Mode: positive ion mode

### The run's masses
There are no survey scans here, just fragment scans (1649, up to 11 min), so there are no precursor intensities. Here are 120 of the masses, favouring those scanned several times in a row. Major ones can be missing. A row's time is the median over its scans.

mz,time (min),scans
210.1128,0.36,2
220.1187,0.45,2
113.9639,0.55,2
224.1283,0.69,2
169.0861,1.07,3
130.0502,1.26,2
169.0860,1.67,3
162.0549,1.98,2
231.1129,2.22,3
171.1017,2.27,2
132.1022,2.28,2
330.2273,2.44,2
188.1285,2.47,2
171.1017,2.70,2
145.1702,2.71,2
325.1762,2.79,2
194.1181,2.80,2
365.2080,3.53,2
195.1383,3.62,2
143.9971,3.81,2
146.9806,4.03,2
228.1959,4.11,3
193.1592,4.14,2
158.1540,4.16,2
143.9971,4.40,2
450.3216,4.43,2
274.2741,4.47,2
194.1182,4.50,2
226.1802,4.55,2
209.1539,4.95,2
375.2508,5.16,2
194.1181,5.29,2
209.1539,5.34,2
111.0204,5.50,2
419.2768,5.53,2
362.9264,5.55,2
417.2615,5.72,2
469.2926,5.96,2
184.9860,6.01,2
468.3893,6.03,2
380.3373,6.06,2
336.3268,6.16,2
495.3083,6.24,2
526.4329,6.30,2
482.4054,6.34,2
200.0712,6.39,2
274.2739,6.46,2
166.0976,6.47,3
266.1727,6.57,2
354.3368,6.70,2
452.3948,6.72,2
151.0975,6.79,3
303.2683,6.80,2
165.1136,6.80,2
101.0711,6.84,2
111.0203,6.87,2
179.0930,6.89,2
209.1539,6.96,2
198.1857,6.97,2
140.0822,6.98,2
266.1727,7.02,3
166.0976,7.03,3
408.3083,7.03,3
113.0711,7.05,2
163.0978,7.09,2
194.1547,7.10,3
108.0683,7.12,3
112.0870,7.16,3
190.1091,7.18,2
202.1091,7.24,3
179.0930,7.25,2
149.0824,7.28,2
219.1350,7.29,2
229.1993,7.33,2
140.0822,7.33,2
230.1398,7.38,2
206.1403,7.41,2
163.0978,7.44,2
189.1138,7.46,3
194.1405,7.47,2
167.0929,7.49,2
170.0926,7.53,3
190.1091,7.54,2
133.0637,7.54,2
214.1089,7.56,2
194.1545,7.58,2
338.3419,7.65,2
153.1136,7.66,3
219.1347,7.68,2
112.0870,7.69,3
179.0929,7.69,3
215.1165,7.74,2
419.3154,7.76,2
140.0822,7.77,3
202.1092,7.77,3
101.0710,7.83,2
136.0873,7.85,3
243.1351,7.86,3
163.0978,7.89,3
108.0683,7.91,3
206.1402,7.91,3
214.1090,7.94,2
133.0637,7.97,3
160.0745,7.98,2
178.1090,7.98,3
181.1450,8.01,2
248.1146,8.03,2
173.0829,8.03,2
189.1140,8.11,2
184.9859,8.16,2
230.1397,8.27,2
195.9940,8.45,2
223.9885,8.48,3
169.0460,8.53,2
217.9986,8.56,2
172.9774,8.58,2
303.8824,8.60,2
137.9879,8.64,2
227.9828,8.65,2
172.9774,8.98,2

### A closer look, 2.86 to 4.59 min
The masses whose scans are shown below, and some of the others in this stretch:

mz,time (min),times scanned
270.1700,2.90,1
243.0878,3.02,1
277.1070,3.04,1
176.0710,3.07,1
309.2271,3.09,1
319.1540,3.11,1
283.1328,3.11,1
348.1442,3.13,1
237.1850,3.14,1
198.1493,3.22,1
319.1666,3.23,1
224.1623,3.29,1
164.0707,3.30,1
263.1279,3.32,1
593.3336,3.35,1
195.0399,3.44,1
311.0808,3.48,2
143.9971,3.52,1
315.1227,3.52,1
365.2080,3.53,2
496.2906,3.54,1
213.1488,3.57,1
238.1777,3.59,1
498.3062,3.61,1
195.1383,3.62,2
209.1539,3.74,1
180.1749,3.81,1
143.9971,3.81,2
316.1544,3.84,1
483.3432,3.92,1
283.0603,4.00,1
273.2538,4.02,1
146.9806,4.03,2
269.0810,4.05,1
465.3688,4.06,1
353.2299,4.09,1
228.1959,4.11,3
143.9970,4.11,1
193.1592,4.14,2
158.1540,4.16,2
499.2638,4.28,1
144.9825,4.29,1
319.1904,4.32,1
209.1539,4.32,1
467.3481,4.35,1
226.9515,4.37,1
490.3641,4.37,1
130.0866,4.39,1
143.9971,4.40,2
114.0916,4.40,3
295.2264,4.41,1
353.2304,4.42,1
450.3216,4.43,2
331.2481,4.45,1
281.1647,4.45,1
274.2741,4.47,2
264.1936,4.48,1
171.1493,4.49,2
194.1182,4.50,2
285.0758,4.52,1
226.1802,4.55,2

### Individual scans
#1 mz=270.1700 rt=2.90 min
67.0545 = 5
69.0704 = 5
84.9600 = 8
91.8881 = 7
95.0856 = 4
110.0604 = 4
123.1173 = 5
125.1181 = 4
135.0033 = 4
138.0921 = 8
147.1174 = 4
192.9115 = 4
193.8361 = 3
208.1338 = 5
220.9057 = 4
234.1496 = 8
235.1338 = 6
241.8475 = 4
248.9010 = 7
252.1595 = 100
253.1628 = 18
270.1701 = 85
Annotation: Likely formula C14H23NO4 ([M+H]+, ion C14H24NO4+).
Peaks:
67.0545: C5H7+
69.0704: C5H9+
95.0856: C7H11+
110.0604: C6H8NO+
123.1173: C9H15+
138.0921: C8H12NO+
147.1174: C11H15+
208.1338: C12H18NO2+ (loss of C2H6O2)
234.1496: C14H20NO2+ (loss of 2 H2O)
235.1338: C14H19O3+ (loss of H2O + NH3)
252.1595: C14H22NO3+ (loss of H2O)
270.1701: precursor
Candidates for C14H23NO4 [M+H]+, with the chance of each:
O=C(O)CCCCCCCC(=O)C=CC=NCCO 27%
CCCCCCCC(=O)C1=C(O)C(CCO)NC1=O 5%
not listed 68%

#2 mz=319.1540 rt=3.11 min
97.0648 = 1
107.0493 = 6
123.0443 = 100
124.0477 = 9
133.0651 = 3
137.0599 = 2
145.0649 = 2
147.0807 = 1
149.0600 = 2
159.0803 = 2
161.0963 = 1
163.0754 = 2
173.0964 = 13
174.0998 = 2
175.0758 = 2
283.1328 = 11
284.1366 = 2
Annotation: [M+H]+ of C18H22O5; a weak lead is 4-Hydroxyenterodiol, OCC(Cc1cccc(O)c1)C(CO)Cc1ccc(O)c(O)c1 or something close to it. Likely class: Dibenzylbutane lignans.
Peaks:
107.0493: C7H7O+
123.0443: C7H7O2+
173.0964: C12H13O+
283.1328: C18H19O3+ (loss of 2 H2O)

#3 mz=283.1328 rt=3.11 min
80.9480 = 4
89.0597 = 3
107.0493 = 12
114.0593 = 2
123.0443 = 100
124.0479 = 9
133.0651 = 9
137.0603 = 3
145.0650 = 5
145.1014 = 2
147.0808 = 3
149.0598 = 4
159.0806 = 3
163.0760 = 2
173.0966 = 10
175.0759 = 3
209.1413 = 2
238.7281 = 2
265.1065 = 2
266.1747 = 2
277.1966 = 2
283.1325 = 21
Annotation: Appears at about the same time as scan 2, and the two masses fit one molecule, C18H22O5, as [M+H]+ there and [M+H-2H2O]+ here. From this scan alone: [M+H]+ of C18H18O3; best candidate, uncertain: Oc1ccc(C2Oc3ccc(O)cc3C3CCCC32)cc1.
Peaks:
107.0493: C7H7O+
123.0443: C7H7O2+
133.0651: C9H9O+
145.0650: C10H9O+
173.0966: C12H13O+
283.1325: precursor
Candidates for C18H18O3 [M+H]+, with the chance of each:
Oc1ccc(C2Oc3ccc(O)cc3C3CCCC32)cc1 59%
5,6,6a,7,8,12b-hexahydrobenzo[g]phenanthrene-2,3,10-triol, Oc1ccc2c(c1)CCC1CCc3cc(O)c(O)cc3C21 7%
Oc1cccc(C2Oc3ccc(O)cc3C3CCCC32)c1 6%
not listed 28%

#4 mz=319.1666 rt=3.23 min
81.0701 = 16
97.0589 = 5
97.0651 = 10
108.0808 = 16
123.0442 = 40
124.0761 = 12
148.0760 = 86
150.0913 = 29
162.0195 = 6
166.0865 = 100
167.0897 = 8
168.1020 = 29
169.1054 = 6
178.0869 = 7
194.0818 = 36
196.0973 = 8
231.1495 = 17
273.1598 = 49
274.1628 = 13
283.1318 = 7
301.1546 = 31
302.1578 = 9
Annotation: Likely formula C17H22N2O4 ([M+H]+, ion C17H23N2O4+).
Peaks:
81.0701: C6H9+
97.0651: C6H9O+
108.0808: C7H10N+
123.0442: C7H7O2+
124.0761: C7H10NO+
148.0760: C9H10NO+
150.0913: C9H12NO+
166.0865: C9H12NO2+
168.1020: C9H14NO2+
178.0869: C10H12NO2+
194.0818: C10H12NO3+
196.0973: C10H14NO3+
231.1495: C14H19N2O+ (loss of C3H4O3)
273.1598: C16H21N2O2+ (loss of CH2O2)
301.1546: C17H21N2O3+ (loss of H2O)

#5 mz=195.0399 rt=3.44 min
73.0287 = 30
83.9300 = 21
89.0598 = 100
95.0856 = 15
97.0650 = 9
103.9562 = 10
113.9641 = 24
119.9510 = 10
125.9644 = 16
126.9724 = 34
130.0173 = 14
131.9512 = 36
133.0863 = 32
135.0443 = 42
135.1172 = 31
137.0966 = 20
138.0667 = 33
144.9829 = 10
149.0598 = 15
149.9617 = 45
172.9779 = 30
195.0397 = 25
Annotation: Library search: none. No formula scored well. Fragments with one fitting formula: 89.0598 C4H9O2+, 73.0287 C3H5O2+. Possible markers: 89.0598 (polyethylene glycol unit).

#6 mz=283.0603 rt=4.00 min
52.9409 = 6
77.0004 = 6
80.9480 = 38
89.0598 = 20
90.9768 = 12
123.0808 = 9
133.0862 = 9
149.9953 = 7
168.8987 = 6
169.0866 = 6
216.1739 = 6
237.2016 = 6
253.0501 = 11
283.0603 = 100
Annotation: Best ion formula, uncertain: C16H11O5+. This ion alone may not settle the call.

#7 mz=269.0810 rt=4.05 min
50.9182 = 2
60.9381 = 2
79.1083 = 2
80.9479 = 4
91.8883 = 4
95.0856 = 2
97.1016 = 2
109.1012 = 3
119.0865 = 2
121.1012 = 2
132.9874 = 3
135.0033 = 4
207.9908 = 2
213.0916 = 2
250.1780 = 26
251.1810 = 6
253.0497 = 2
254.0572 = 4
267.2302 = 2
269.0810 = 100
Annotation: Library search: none. No formula scored well. Fragments with one fitting formula: 97.1016 C7H13+.

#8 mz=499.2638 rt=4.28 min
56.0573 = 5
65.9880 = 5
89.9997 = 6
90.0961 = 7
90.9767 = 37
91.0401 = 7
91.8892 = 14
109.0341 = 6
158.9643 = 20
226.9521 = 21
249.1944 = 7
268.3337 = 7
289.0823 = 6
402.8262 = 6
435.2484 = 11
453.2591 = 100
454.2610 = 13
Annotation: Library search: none. No formula scored well. Neutral losses: CH2O2 to 453.2591, CH2O2 + H2O to 435.2484.

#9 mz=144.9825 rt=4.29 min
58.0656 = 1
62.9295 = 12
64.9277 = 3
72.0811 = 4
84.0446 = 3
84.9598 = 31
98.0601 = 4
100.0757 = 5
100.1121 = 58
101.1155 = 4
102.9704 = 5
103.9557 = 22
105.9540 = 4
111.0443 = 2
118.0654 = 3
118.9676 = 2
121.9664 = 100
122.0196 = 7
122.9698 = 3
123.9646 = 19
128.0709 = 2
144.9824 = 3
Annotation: Reads as inorganic or metal-containing ion.

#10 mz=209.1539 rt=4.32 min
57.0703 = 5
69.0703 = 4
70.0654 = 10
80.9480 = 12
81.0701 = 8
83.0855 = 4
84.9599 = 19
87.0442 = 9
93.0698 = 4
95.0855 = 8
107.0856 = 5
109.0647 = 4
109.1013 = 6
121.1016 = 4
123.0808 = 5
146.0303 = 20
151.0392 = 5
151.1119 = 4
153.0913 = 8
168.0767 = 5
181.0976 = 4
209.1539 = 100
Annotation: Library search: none. No formula scored well. Neutral losses: C4H8 to 153.0913. Fragments with one fitting formula: 153.0913 C9H13O2+, 151.1119 C10H15O+, 123.0808 C8H11O+, 121.1016 C9H13+, 109.1013 C8H13+, 109.0647 C7H9O+, 107.0856 C8H11+, 95.0855 C7H11+, 93.0698 C7H9+, 87.0442 C4H7O2+, 83.0855 C6H11+, 81.0701 C6H9+, 69.0703 C5H9+, 57.0703 C4H9+.

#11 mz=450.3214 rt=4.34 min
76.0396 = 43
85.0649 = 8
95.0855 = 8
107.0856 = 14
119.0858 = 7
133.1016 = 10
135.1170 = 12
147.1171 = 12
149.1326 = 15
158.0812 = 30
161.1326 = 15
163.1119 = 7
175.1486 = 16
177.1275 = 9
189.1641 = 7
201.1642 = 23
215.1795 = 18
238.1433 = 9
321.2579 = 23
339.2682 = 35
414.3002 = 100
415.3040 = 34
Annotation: Putatively Glycoursodeoxycholic acid (C26H43NO5, [M+H]+): CC(CCC(=O)NCC(=O)O)C1CCC2C3C(O)CC4CC(O)CCC4(C)C3CCC12C The isomer glycodeoxycholic acid (CC(CCC(=O)NCC(=O)O)C1CCC2C3CCC4CC(O)CCC4(C)C3CC(O)C12C) fits about as well.
Peaks:
76.0396: C2H6NO2+
85.0649: C5H9O+
95.0855: C7H11+
107.0856: C8H11+
119.0858: C9H11+
133.1016: C10H13+
135.1170: C10H15+
147.1171: C11H15+
149.1326: C11H17+
158.0812: C7H12NO3+
161.1326: C12H17+
163.1119: C11H15O+
175.1486: C13H19+
177.1275: C12H17O+
189.1641: C14H21+
201.1642: C15H21+
215.1795: C16H23+
238.1433: C13H20NO3+
321.2579: C24H33+
339.2682: C24H35O+
414.3002: C26H40NO3+ (loss of 2 H2O)

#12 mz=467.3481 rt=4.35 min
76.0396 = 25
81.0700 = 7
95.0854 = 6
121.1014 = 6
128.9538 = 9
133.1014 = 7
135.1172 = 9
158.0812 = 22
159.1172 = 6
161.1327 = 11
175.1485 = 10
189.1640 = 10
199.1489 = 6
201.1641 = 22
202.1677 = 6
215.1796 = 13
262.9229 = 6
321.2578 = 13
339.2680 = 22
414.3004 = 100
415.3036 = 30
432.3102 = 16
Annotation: Elutes with scan 11, and the two masses fit one molecule, C26H43NO5, as [M+H]+ there and [M+NH4]+ here. Likely Glycoursodeoxycholic acid, CC(CCC(=O)NCC(=O)O)C1CCC2C3C(O)CC4CC(O)CCC4(C)C3CCC12C or a close isomer (C26H43NO5, [M+NH4]+). Likely class: Steroids and steroid derivatives.
Peaks:
76.0396: C2H6NO2+
81.0700: C6H9+
95.0854: C7H11+
121.1014: C9H13+
133.1014: C10H13+
135.1172: C10H15+
158.0812: C7H12NO3+
159.1172: C12H15+
161.1327: C12H17+
175.1485: C13H19+
189.1640: C14H21+
199.1489: C15H19+
201.1641: C15H21+
215.1796: C16H23+
321.2578: C24H33+
339.2680: C24H35O+
414.3004: C26H40NO3+ (loss of 2 H2O + NH3)
432.3102: C26H42NO4+ (loss of H2O + NH3)

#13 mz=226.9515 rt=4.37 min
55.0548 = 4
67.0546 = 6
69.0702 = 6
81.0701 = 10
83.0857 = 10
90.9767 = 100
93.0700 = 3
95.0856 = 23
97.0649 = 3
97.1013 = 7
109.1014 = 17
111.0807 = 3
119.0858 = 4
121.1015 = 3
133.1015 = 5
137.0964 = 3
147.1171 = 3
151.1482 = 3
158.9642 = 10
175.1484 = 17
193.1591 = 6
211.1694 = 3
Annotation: Reads as salt cluster ion.

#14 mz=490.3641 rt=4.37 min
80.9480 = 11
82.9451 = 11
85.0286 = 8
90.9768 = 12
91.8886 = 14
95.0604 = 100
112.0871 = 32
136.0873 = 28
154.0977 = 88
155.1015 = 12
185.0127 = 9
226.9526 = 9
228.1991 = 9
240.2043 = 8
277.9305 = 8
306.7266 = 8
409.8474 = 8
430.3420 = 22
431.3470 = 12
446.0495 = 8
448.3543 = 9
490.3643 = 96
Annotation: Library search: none. Ranked ion formulas (unconfirmed): C28H48N3O4+, score 0.08. Fragments with one fitting formula: 154.0977 C7H12N3O+, 136.0873 C7H10N3+, 112.0871 C5H10N3+, 95.0604 C5H7N2+, 85.0286 C4H5O2+.

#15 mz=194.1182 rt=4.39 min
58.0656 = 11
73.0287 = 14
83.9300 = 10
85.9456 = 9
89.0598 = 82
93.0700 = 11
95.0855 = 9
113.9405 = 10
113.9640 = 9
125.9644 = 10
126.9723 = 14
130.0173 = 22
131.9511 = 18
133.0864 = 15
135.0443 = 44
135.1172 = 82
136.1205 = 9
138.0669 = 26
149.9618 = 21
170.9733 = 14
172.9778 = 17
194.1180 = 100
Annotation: Best ion formula, uncertain: C11H16NO2+. This scan alone may not settle the call.
Peaks:
58.0656: C3H8N+
73.0287: C3H5O2+
93.0700: C7H9+
95.0855: C7H11+ (loss of C4H5NO2)
135.0443: C8H7O2+ (loss of C3H9N)
135.1172: C10H15+ (loss of CHNO2)
138.0669: C8H10O2+•
194.1180: precursor

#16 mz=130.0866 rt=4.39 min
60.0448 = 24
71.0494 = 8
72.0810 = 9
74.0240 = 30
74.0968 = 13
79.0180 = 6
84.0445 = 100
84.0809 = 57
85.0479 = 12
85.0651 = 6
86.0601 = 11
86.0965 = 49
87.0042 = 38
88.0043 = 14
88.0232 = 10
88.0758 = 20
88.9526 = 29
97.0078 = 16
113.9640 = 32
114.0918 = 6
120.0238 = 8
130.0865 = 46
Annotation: Likely formula C6H11NO2 ([M+H]+, ion C6H12NO2+).
Peaks:
60.0448: C2H6NO+ (loss of C4H6O)
71.0494: C4H7O+ (loss of C2H5NO)
72.0810: C4H10N+ (loss of C2H2O2)
74.0240: C2H4NO2+ (loss of C4H8)
74.0968: C4H12N+ (loss of C2O2)
84.0445: C4H6NO+ (loss of C2H6O)
84.0809: C5H10N+ (loss of CH2O2)
85.0651: C5H9O+ (loss of CH3NO)
86.0601: C4H8NO+ (loss of C2H4O)
86.0965: C5H12N+ (loss of CO2)
88.0758: C4H10NO+ (loss of C2H2O)
130.0865: precursor

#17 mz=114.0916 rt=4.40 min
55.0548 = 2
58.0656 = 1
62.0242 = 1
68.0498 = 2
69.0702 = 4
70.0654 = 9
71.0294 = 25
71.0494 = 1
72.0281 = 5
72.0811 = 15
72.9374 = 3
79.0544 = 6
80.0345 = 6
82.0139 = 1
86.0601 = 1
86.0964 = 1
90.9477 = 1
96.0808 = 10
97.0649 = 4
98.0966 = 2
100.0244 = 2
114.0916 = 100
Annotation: Likely formula C6H11NO ([M+H]+, ion C6H12NO+).
Peaks:
55.0548: C4H7+ (loss of C2H5NO)
58.0656: C3H8N+ (loss of C3H4O)
68.0498: C4H6N+ (loss of C2H6O)
69.0702: C5H9+ (loss of CH3NO)
70.0654: C4H8N+ (loss of C2H4O)
72.0811: C4H10N+ (loss of C2H2O)
79.0544: C6H7+ (loss of H2O + NH3)
86.0601: C4H8NO+ (loss of C2H4)
86.0964: C5H12N+ (loss of CO)
96.0808: C6H10N+ (loss of H2O)
97.0649: C6H9O+ (loss of NH3)
114.0916: precursor

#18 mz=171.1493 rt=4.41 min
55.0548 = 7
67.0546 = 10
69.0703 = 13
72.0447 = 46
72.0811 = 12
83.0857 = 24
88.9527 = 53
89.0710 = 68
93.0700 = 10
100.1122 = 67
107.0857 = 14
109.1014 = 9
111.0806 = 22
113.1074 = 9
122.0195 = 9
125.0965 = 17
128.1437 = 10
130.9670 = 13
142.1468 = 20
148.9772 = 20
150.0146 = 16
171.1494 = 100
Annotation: Likely formula C9H18N2O ([M+H]+, ion C9H19N2O+).
Peaks:
55.0548: C4H7+
67.0546: C5H7+
69.0703: C5H9+
72.0447: C3H6NO+ (loss of C6H13N)
72.0811: C4H10N+ (loss of C5H9NO)
83.0857: C6H11+ (loss of C3H8N2O)
89.0710: C3H9N2O+ (loss of C6H10)
93.0700: C7H9+
100.1122: C6H14N+ (loss of C3H5NO)
107.0857: C8H11+
109.1014: C8H13+ (loss of CH6N2O)
111.0806: C7H11O+ (loss of C2H8N2)
113.1074: C6H13N2+ (loss of C3H6O)
125.0965: C8H13O+ (loss of CH6N2)
128.1437: C8H18N+ (loss of HNCO)
171.1494: precursor

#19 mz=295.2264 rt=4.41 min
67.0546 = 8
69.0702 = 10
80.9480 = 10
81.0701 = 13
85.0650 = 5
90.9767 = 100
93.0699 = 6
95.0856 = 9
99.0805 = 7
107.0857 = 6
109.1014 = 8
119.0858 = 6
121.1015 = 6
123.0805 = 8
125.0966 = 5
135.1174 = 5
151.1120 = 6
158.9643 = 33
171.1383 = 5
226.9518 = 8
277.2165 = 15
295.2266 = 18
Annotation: Likely formula C18H30O3 ([M+H]+, ion C18H31O3+). Much of the strong signal is not assigned to this ion.

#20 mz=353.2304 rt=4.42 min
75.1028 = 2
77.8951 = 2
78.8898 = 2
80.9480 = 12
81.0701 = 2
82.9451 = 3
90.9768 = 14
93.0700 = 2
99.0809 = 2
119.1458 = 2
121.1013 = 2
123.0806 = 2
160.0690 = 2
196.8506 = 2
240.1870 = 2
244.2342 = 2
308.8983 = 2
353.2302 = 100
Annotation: Best ion formula, uncertain: C18H34NaO5+. This scan alone may not settle the call.

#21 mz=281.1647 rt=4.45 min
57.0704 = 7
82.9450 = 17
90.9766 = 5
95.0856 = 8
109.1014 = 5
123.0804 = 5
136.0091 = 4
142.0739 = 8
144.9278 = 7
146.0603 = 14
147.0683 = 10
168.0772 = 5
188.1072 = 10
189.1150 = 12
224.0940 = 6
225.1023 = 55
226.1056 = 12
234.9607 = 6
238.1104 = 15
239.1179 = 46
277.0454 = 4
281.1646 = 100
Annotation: Best ion formula, uncertain: C18H21N2O+.
Peaks:
57.0704: C4H9+
95.0856: C7H11+
109.1014: C8H13+
123.0804: C8H11O+
146.0603: C9H8NO+
147.0683: C9H9NO+•
188.1072: C12H14NO+ (loss of C6H7N)
189.1150: C12H15NO+•
224.0940: C14H12N2O+•
225.1023: C14H13N2O+ (loss of C4H8)
238.1104: C15H14N2O+•
239.1179: C15H15N2O+ (loss of C3H6)
281.1646: precursor

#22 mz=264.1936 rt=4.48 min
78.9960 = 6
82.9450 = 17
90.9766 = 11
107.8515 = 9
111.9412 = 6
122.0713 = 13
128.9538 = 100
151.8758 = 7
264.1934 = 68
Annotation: Composition C14H27NNaO2+; not identified further. This ion alone may not settle the call. Much of the strong signal is not assigned to this ion.

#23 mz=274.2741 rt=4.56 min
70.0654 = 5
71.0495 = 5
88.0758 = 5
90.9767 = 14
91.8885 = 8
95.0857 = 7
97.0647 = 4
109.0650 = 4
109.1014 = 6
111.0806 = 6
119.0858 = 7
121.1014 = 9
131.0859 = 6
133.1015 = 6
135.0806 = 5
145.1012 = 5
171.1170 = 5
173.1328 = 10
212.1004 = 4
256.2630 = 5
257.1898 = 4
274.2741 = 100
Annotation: Best ion formula, uncertain: C16H36NO2+. This scan alone may not settle the call.

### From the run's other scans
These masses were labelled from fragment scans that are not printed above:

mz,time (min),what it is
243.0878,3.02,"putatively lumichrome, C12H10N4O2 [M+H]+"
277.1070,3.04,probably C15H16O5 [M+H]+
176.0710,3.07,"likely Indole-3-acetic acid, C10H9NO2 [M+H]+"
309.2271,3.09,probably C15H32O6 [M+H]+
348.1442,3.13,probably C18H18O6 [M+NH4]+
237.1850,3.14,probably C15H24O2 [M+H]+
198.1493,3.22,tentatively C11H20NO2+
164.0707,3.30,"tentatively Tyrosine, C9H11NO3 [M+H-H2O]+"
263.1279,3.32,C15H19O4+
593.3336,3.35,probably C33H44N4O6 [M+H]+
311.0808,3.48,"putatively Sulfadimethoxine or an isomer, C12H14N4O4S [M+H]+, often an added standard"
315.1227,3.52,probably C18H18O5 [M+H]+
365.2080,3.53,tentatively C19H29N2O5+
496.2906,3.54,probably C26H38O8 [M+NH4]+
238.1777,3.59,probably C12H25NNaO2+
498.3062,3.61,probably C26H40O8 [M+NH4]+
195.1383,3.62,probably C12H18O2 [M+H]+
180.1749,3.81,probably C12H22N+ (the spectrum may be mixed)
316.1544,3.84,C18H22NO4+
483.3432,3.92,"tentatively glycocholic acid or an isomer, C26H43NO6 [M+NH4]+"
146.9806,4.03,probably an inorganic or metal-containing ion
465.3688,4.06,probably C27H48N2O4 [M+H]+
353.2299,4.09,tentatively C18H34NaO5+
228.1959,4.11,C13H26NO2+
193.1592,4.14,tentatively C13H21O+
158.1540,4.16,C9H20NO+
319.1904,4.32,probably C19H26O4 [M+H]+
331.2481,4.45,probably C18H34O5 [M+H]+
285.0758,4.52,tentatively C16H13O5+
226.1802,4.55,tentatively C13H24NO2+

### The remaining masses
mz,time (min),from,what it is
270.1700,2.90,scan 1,probably C14H23NO4 [M+H]+
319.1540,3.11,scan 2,"tentatively 4-Hydroxyenterodiol or an isomer, C18H22O5 [M+H]+"
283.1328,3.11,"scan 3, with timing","tentatively Oc1ccc(C2Oc3ccc(O)cc3C3CCCC32)cc1, C18H18O3 [M+H]+, though it may just be [M+H-2H2O]+ of the molecule that gives 319.1540 (tentatively 4-Hydroxyenterodiol or an isomer)"
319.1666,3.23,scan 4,probably C17H22N2O4 [M+H]+
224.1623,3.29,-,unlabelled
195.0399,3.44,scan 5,unlabelled
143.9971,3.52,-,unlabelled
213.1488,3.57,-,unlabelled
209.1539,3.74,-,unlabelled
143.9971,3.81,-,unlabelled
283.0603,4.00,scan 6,tentatively C16H11O5+
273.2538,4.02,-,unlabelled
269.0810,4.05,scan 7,unlabelled
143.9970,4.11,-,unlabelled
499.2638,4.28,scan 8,unlabelled
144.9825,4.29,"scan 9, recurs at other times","probably an inorganic or metal-containing ion (perhaps background, or a peak's tail)"
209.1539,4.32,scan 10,unlabelled
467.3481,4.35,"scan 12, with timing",probably [M+NH4]+ of the molecule that gives 450.3216 (putatively Glycoursodeoxycholic acid or an isomer)
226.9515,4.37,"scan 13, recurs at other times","probably a salt cluster ion (perhaps background, or a peak's tail)"
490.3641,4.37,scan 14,unlabelled
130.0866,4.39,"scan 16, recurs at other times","probably C6H11NO2 [M+H]+ (perhaps background, or a peak's tail)"
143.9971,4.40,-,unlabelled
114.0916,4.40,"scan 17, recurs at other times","probably C6H11NO [M+H]+ (perhaps background, or a peak's tail)"
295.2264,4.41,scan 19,probably C18H30O3 [M+H]+ (the spectrum may be mixed)
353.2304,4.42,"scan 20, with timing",probably [M+Na]+ of the molecule that gives 331.2481 (C18H34O5)
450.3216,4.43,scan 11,"putatively Glycoursodeoxycholic acid or an isomer, C26H43NO5 [M+H]+"
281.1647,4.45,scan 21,tentatively C18H21N2O+
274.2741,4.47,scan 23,tentatively C16H36NO2+
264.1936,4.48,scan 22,probably C14H27NNaO2+ (the spectrum may be mixed)
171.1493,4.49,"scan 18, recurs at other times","probably C9H18N2O [M+H]+ (perhaps background, or a peak's tail)"
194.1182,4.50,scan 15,tentatively C11H16NO2+

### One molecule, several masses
- At 4.43 min, 2 masses probably come from one molecule, putatively Glycoursodeoxycholic acid or an isomer (C26H43NO5): 450.3216 [M+H]+ and 467.3481 [M+NH4]+.
- At 4.45 min, 2 masses probably come from one molecule, C18H34O5: 331.2481 [M+H]+ and 353.2304 [M+Na]+.